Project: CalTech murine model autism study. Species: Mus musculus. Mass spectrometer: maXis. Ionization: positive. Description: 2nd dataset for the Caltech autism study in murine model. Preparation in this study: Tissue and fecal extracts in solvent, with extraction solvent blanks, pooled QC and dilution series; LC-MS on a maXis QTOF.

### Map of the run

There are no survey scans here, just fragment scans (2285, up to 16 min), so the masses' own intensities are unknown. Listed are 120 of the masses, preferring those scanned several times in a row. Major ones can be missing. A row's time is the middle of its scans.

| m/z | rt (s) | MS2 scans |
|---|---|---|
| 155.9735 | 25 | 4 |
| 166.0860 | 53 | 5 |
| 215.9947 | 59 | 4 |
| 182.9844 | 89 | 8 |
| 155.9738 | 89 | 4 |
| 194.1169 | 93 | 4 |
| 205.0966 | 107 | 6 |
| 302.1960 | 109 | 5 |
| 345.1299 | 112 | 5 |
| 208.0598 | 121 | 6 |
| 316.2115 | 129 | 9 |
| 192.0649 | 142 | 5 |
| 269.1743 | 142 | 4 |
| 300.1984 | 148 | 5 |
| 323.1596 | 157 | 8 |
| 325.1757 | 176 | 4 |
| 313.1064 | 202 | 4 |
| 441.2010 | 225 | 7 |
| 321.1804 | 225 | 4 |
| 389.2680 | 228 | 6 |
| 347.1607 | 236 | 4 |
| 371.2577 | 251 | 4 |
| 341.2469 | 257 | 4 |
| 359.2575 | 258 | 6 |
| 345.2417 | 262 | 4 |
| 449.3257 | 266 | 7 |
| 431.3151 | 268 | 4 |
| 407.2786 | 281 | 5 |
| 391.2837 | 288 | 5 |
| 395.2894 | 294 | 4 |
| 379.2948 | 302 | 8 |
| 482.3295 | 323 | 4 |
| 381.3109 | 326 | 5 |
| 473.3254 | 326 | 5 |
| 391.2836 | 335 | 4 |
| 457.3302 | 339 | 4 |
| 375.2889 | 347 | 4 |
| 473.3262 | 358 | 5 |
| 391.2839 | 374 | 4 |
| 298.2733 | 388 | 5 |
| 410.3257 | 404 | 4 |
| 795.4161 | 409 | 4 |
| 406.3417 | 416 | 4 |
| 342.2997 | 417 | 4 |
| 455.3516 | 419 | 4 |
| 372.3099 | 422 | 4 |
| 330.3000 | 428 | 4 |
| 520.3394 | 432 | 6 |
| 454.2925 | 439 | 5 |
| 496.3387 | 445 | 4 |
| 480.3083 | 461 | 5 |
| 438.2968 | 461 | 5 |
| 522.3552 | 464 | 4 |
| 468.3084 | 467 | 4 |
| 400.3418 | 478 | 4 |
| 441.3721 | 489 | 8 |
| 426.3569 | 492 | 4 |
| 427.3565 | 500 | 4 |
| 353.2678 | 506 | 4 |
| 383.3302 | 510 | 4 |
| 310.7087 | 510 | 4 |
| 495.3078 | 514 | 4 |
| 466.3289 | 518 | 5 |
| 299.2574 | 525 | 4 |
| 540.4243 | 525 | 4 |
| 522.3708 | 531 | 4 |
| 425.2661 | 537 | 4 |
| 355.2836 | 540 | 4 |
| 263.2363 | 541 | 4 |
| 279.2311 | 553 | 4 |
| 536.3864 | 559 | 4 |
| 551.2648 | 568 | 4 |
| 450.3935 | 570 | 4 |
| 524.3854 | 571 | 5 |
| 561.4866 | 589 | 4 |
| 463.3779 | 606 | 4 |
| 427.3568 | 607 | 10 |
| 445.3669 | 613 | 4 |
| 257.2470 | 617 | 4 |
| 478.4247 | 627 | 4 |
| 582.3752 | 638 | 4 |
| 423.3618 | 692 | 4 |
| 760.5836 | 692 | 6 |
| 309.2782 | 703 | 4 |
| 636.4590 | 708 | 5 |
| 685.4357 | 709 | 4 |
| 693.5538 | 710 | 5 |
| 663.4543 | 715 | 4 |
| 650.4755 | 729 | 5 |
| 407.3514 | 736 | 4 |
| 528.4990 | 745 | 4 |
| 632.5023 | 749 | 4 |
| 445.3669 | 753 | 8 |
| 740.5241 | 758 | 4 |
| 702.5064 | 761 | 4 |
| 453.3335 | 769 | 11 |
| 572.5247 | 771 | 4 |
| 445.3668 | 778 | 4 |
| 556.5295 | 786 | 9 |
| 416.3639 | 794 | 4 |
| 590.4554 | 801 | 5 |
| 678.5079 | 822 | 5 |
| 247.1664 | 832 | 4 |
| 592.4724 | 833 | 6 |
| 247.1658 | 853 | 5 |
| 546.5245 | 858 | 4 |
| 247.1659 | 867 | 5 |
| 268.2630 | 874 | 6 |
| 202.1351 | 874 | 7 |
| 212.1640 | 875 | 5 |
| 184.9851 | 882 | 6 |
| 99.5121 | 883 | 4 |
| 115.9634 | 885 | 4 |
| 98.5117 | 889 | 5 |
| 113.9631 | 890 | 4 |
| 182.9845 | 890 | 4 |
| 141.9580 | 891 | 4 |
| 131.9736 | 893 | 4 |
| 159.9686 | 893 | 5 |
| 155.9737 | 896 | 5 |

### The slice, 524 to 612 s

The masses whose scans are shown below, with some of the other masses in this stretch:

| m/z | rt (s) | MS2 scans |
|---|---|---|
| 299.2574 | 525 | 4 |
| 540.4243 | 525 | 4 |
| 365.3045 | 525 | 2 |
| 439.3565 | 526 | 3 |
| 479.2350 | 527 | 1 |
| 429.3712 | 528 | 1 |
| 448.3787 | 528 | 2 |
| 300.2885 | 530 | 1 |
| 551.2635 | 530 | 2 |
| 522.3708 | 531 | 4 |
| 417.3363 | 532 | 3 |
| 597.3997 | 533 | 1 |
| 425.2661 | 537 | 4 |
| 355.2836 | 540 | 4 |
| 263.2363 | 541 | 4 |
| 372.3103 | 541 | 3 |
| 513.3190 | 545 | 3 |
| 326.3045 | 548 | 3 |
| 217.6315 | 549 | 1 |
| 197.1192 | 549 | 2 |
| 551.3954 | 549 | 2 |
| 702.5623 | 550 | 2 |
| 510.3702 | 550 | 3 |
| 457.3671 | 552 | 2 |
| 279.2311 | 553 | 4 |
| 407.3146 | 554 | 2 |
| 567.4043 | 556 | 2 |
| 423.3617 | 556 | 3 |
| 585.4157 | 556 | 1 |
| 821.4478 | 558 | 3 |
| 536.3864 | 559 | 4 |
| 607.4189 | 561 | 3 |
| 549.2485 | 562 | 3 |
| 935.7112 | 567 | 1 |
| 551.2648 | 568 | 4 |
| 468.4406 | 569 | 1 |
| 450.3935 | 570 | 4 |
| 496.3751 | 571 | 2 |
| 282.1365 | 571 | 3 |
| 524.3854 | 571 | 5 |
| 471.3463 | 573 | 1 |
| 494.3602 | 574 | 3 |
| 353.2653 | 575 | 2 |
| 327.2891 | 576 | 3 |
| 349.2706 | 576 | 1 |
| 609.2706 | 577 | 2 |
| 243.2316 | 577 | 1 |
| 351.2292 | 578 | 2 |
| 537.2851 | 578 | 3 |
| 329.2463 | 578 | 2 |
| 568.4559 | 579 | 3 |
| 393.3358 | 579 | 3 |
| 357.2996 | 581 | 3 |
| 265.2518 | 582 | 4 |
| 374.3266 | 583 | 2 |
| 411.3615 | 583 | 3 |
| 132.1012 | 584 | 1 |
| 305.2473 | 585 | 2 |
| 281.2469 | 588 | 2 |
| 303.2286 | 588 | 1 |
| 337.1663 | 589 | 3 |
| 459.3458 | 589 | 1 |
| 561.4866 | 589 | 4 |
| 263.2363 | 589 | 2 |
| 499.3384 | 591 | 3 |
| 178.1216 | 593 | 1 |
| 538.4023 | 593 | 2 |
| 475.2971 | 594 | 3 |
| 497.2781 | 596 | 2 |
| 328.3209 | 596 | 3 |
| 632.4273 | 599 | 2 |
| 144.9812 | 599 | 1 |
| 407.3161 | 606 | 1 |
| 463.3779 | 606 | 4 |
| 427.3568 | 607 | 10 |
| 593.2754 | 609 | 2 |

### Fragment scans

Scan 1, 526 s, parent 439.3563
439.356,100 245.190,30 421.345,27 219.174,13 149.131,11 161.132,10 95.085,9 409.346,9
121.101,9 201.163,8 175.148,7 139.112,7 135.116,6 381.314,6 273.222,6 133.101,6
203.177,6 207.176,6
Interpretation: Peaks explained: 421.345 C30H45O+, 245.190 C17H25O+, 219.174 C15H23O+, 161.132 C12H17+, 149.131 C11H17+, 95.085 C7H11+. Composition C30H47O2+; not identified further.

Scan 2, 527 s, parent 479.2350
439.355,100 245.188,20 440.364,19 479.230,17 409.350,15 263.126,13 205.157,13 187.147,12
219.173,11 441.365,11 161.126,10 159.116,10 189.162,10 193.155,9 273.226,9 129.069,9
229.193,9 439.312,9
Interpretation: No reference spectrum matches. No confident formula. Low-mass fragments fit 159.116 C12H15+, 129.069 C10H9+.

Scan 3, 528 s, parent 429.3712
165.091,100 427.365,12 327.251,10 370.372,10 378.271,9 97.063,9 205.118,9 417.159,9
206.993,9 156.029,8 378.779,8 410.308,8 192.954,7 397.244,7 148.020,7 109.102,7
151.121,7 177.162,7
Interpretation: Fragments: 165.091 C10H13O2+, 97.063 C6H9O+. Ion formula probably C29H49O2+.

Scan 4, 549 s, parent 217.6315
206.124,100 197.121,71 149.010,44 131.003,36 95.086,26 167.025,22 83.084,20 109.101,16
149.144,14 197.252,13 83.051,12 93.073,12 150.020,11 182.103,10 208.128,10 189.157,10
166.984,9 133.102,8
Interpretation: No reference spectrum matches. No confident formula.

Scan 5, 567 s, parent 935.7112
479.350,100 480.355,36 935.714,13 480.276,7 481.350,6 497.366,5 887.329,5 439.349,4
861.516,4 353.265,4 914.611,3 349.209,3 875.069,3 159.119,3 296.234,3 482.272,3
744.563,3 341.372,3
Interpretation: Ion formula probably C60H96NaO6+. This ion alone may not settle the call.

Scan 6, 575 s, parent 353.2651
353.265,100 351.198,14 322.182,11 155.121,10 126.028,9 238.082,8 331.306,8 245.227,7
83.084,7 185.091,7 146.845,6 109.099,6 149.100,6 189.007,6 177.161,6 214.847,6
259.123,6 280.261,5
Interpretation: Ion formula probably C19H38NaO4+. This ion alone may not settle the call.

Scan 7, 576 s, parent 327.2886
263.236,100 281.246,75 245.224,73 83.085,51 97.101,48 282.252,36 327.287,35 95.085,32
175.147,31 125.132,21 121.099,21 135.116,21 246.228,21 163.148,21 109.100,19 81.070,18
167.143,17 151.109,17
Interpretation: Peaks explained: 281.246 C18H33O2+, 263.236 C18H31O+, 83.085 C6H11+. Composition C20H39O3+; not identified further. Likely class: Fatty Acyls.

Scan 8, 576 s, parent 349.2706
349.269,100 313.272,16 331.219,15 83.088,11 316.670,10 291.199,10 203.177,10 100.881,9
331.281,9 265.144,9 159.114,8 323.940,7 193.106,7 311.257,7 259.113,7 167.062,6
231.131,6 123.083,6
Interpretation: Ion formula probably C20H38NaO3+. This ion alone may not settle the call.

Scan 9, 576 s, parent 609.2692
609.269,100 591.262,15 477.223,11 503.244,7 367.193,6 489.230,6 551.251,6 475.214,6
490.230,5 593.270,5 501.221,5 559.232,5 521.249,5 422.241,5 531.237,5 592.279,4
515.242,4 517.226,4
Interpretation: Fragments: 559.232 C34H31N4O4+, 551.251 C34H35N2O5+, 531.237 C33H31N4O3+, 490.230 C28H32N3O5+, 422.241 C25H32N3O3+. Ion formula probably C35H37N4O6+.

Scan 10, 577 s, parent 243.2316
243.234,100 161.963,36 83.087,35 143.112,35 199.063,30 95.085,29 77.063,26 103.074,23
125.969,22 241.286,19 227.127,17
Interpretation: Assigned product ions: 103.074 C5H11O2+, 95.085 C7H11+. Ion formula probably C15H31O2+.

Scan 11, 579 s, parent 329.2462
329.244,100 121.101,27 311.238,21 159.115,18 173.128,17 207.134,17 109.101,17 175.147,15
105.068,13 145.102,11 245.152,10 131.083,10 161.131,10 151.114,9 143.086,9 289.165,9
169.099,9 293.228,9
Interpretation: Assigned product ions: 175.147 C13H19+, 159.115 C12H15+, 121.101 C9H13+, 109.101 C8H13+. Composition C22H33O2+; not identified further.

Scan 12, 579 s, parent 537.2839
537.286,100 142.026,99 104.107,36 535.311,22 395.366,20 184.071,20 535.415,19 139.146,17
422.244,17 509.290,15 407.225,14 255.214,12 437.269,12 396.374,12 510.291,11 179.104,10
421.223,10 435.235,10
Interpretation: Ion formula probably C33H37N4O3+. This scan alone may not settle the call.

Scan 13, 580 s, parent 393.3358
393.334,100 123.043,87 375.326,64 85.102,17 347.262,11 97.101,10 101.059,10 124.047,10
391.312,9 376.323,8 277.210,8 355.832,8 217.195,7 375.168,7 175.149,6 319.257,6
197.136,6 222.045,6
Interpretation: Fragment formulas: 217.195 C16H25+, 123.043 C7H7O2+, 101.059 C5H9O2+, 97.101 C7H13+. Ion formula probably C25H45O3+.
Ranked candidates for C25H44O3 [M+H]+: 10% CCCCCCCCC(O)C(CCC)CC(C)C(C)Cc1cc(O)ccc1O; 3% CCCCCCCCCC(CCC)CC(C)C(C)C(O)c1cc(O)ccc1O; 87% something else

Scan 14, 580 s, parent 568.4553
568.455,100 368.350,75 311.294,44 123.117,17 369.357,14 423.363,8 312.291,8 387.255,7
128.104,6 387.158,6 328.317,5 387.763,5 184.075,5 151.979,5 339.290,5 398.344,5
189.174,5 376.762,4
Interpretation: Peaks explained: 368.350 C23H46NO2+, 184.075 C12H10NO+, 123.117 C9H15+. Ion formula probably C33H62NO6+.

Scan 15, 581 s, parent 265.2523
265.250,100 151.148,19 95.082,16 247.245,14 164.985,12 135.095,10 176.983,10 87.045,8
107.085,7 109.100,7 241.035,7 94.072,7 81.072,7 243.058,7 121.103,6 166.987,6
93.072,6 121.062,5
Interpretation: Fragment formulas: 109.100 C8H13+, 107.085 C8H11+. Ion formula probably C18H33O+.

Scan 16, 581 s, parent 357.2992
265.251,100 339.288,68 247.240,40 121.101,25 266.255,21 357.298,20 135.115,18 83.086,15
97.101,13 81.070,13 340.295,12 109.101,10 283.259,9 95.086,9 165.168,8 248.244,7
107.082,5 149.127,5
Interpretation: Losses: H2O (water) to 339.288. MG 18:1, C21H40O4, [M+H]+ (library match). Double-bond position and branching are not determined.

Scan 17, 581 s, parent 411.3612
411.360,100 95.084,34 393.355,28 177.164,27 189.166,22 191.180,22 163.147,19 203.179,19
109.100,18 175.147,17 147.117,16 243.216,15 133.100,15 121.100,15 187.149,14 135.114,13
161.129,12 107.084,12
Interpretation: Assigned ions: 203.179 C15H23+, 177.164 C13H21+, 175.147 C13H19+, 163.147 C12H19+, 147.117 C11H15+, 95.084 C7H11+. Composition C29H47O+; not identified further.

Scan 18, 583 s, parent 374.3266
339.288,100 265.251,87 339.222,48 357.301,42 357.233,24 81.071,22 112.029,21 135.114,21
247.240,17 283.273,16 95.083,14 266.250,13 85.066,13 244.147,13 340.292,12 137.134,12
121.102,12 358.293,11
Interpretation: Comes out with scan 16, and together they fit one molecule, C21H40O4, as [M+H]+ there and [M+NH4]+ here. The ion is then C21H44NO4+.

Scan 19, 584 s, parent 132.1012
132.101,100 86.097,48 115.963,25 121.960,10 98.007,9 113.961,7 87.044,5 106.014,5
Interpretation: Ion formula probably C6H14NO2+. This scan alone may not settle the call.

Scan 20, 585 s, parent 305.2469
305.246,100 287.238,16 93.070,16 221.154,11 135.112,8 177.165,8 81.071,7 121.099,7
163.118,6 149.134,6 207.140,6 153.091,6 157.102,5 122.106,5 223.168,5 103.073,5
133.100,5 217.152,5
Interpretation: Assigned ions: 223.168 C14H23O2+, 153.091 C9H13O2+, 133.100 C10H13+. Composition C20H33O2+; not identified further.

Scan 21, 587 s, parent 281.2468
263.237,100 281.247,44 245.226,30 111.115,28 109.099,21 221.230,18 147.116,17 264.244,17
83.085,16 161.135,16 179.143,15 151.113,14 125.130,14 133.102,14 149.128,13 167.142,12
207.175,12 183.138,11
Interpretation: Composition C18H33O2+; not identified further. This scan alone may not settle the call.

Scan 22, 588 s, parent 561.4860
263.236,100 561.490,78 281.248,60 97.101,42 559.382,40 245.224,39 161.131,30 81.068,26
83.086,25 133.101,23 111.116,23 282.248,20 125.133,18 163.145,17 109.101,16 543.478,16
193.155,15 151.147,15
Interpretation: Possibly a dimer of the ion at 281.248. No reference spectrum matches. No confident formula. Low-mass fragments fit 161.131 C12H17+, 151.147 C11H19+, 133.101 C10H13+, 109.101 C8H13+, 97.101 C7H13+.

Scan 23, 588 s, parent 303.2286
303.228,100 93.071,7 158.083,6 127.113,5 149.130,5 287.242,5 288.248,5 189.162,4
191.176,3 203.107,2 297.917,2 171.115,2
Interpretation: Composition C18H32NaO2+; not identified further. This scan alone may not settle the call.

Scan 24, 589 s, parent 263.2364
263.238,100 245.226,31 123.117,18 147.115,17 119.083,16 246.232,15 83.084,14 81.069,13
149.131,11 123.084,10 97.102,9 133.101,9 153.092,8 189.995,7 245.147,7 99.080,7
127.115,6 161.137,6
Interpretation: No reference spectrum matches. No confident formula. Low-mass fragments fit 149.131 C11H17+, 133.101 C10H13+, 99.080 C6H11O+.

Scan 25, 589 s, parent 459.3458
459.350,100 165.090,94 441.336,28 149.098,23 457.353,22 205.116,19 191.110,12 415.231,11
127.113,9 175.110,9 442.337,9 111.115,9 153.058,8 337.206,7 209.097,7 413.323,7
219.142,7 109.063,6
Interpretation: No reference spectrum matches. Tentative formulas, best first: C29H47O4+, score 0.54. Assuming C29H47O4+: assigned ions: 441.336 C29H45O3+, 175.110 C12H15O+, 165.090 C10H13O2+, 111.115 C8H15+.

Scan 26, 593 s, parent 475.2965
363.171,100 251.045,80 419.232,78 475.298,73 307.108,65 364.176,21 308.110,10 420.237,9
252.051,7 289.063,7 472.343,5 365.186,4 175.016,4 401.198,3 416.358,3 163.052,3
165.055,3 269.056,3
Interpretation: Peaks explained: 363.171 C20H28O4P+, 251.045 C12H12O4P+. Likely formula C28H43O4P ([M+H]+, ion C28H44O4P+). Likely class: Organic phosphoric acids and derivatives.

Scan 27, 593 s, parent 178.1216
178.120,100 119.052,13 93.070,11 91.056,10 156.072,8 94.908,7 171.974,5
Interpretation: Composition C11H16NO+; not identified further. This scan alone may not settle the call.

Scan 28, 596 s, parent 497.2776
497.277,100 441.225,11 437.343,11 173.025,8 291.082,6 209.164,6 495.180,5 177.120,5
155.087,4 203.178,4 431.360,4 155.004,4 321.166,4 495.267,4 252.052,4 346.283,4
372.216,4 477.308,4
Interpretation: Elutes with scan 26, and together they fit one molecule, C28H43O4P, as [M+H]+ there and [M+Na]+ here. The ion is then C28H43NaO4P+.

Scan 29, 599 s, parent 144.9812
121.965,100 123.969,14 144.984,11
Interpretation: Ion formula probably C2H7ClO3P+. This scan alone may not settle the call. Much of the strong signal is not assigned to this ion.

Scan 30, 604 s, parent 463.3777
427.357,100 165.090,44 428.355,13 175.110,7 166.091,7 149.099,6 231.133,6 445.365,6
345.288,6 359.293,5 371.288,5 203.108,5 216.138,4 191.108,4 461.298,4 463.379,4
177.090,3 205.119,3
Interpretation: Ion formula probably C29H51O4+. This ion alone may not settle the call.

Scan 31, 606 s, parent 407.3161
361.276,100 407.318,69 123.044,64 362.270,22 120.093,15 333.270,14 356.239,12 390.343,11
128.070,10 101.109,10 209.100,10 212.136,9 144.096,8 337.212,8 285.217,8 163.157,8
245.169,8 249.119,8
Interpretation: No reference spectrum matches. No confident formula. Low-mass fragments fit 128.070 C6H10NO2+, 123.044 C7H7O2+.

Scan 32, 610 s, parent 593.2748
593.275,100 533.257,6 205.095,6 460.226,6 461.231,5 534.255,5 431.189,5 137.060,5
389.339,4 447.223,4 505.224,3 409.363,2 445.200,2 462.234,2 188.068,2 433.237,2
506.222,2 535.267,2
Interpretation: Assigned product ions: 460.226 C32H30NO2+, 205.095 C11H13N2O2+, 137.060 C8H9O2+. Ion formula probably C35H37N4O5+.

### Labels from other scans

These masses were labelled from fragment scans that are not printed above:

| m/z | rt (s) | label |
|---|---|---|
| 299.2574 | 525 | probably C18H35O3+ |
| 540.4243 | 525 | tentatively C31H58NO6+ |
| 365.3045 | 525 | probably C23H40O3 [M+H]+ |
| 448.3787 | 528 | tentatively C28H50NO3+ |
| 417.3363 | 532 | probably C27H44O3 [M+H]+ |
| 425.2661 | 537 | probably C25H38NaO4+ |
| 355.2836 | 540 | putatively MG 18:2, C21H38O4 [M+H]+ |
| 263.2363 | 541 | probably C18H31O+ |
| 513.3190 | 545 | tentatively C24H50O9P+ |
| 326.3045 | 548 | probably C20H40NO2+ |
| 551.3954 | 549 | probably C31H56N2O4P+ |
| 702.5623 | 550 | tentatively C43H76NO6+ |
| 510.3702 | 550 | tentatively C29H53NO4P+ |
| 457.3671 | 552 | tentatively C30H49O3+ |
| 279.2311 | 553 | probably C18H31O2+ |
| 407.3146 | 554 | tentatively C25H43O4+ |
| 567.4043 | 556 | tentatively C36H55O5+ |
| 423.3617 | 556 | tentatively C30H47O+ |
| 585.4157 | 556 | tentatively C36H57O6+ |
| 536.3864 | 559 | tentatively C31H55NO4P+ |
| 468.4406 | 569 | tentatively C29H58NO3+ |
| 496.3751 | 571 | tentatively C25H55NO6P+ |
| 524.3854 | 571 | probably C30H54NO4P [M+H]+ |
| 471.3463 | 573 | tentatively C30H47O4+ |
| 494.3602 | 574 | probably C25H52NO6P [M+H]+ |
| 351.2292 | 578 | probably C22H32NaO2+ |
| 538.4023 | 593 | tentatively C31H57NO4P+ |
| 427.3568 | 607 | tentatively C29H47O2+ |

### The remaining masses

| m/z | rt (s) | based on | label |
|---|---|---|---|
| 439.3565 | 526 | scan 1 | C30H47O2+ |
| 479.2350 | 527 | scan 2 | not assigned |
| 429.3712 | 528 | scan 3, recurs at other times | tentatively C29H49O2+ (perhaps background, or a peak's tail) |
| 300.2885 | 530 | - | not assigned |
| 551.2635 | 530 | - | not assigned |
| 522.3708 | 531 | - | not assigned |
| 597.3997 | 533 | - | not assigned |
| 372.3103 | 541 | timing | probably [M+NH4]+ of the molecule that gives 355.2836 (putatively MG 18:2) |
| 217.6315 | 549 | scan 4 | not assigned |
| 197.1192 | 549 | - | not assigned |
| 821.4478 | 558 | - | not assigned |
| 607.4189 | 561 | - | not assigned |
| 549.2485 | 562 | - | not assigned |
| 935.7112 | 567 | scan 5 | tentatively C60H96NaO6+ |
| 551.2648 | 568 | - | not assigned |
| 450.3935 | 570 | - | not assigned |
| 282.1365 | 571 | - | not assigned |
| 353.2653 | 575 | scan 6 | tentatively C19H38NaO4+ |
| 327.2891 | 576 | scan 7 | C20H39O3+ |
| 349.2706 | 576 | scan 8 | tentatively C20H38NaO3+ |
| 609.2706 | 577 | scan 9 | tentatively C35H37N4O6+ |
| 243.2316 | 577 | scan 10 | tentatively C15H31O2+ |
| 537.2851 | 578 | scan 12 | tentatively C33H37N4O3+ |
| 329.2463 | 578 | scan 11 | probably C22H33O2+ |
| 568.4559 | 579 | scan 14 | tentatively C33H62NO6+ |
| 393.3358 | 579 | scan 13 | tentatively C25H45O3+ |
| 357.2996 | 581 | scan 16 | putatively MG 18:1, C21H40O4 [M+H]+ |
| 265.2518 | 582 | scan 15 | tentatively C18H33O+ |
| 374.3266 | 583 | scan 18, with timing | probably [M+NH4]+ of the molecule that gives 357.2996 (putatively MG 18:1) |
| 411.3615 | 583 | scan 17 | probably C29H47O+ |
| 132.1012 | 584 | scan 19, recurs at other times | tentatively C6H14NO2+ (perhaps background, or a peak's tail) |
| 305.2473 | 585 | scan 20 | probably C20H33O2+ |
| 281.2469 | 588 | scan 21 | probably C18H33O2+ |
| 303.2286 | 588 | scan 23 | probably C18H32NaO2+ |
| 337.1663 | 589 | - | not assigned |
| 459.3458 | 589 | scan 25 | not assigned |
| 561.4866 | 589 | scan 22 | not assigned |
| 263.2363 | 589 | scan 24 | not assigned |
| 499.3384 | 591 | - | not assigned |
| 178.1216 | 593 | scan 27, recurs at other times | probably C11H16NO+ (perhaps background, or a peak's tail) |
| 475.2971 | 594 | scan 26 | probably C28H43O4P [M+H]+ |
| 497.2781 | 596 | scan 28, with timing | probably [M+Na]+ of the molecule that gives 475.2971 (C28H43O4P) |
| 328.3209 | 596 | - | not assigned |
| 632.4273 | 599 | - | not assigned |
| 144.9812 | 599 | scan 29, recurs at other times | tentatively C2H7ClO3P+ (the spectrum may be mixed) (perhaps background, or a peak's tail) |
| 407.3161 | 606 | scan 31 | not assigned |
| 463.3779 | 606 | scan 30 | tentatively C29H51O4+ |
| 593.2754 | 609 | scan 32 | tentatively C35H37N4O5+ |

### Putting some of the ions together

- At 540 s, 2 masses probably come from one molecule, putatively MG 18:2 (C21H38O4): 355.2836 [M+H]+ and 372.3103 [M+NH4]+.
- At 581 s, 2 masses probably come from one molecule, putatively MG 18:1 (C21H40O4): 357.2996 [M+H]+ and 374.3266 [M+NH4]+.
- At 594 s, 2 masses probably come from one molecule, C28H43O4P: 475.2971 [M+H]+ and 497.2781 [M+Na]+.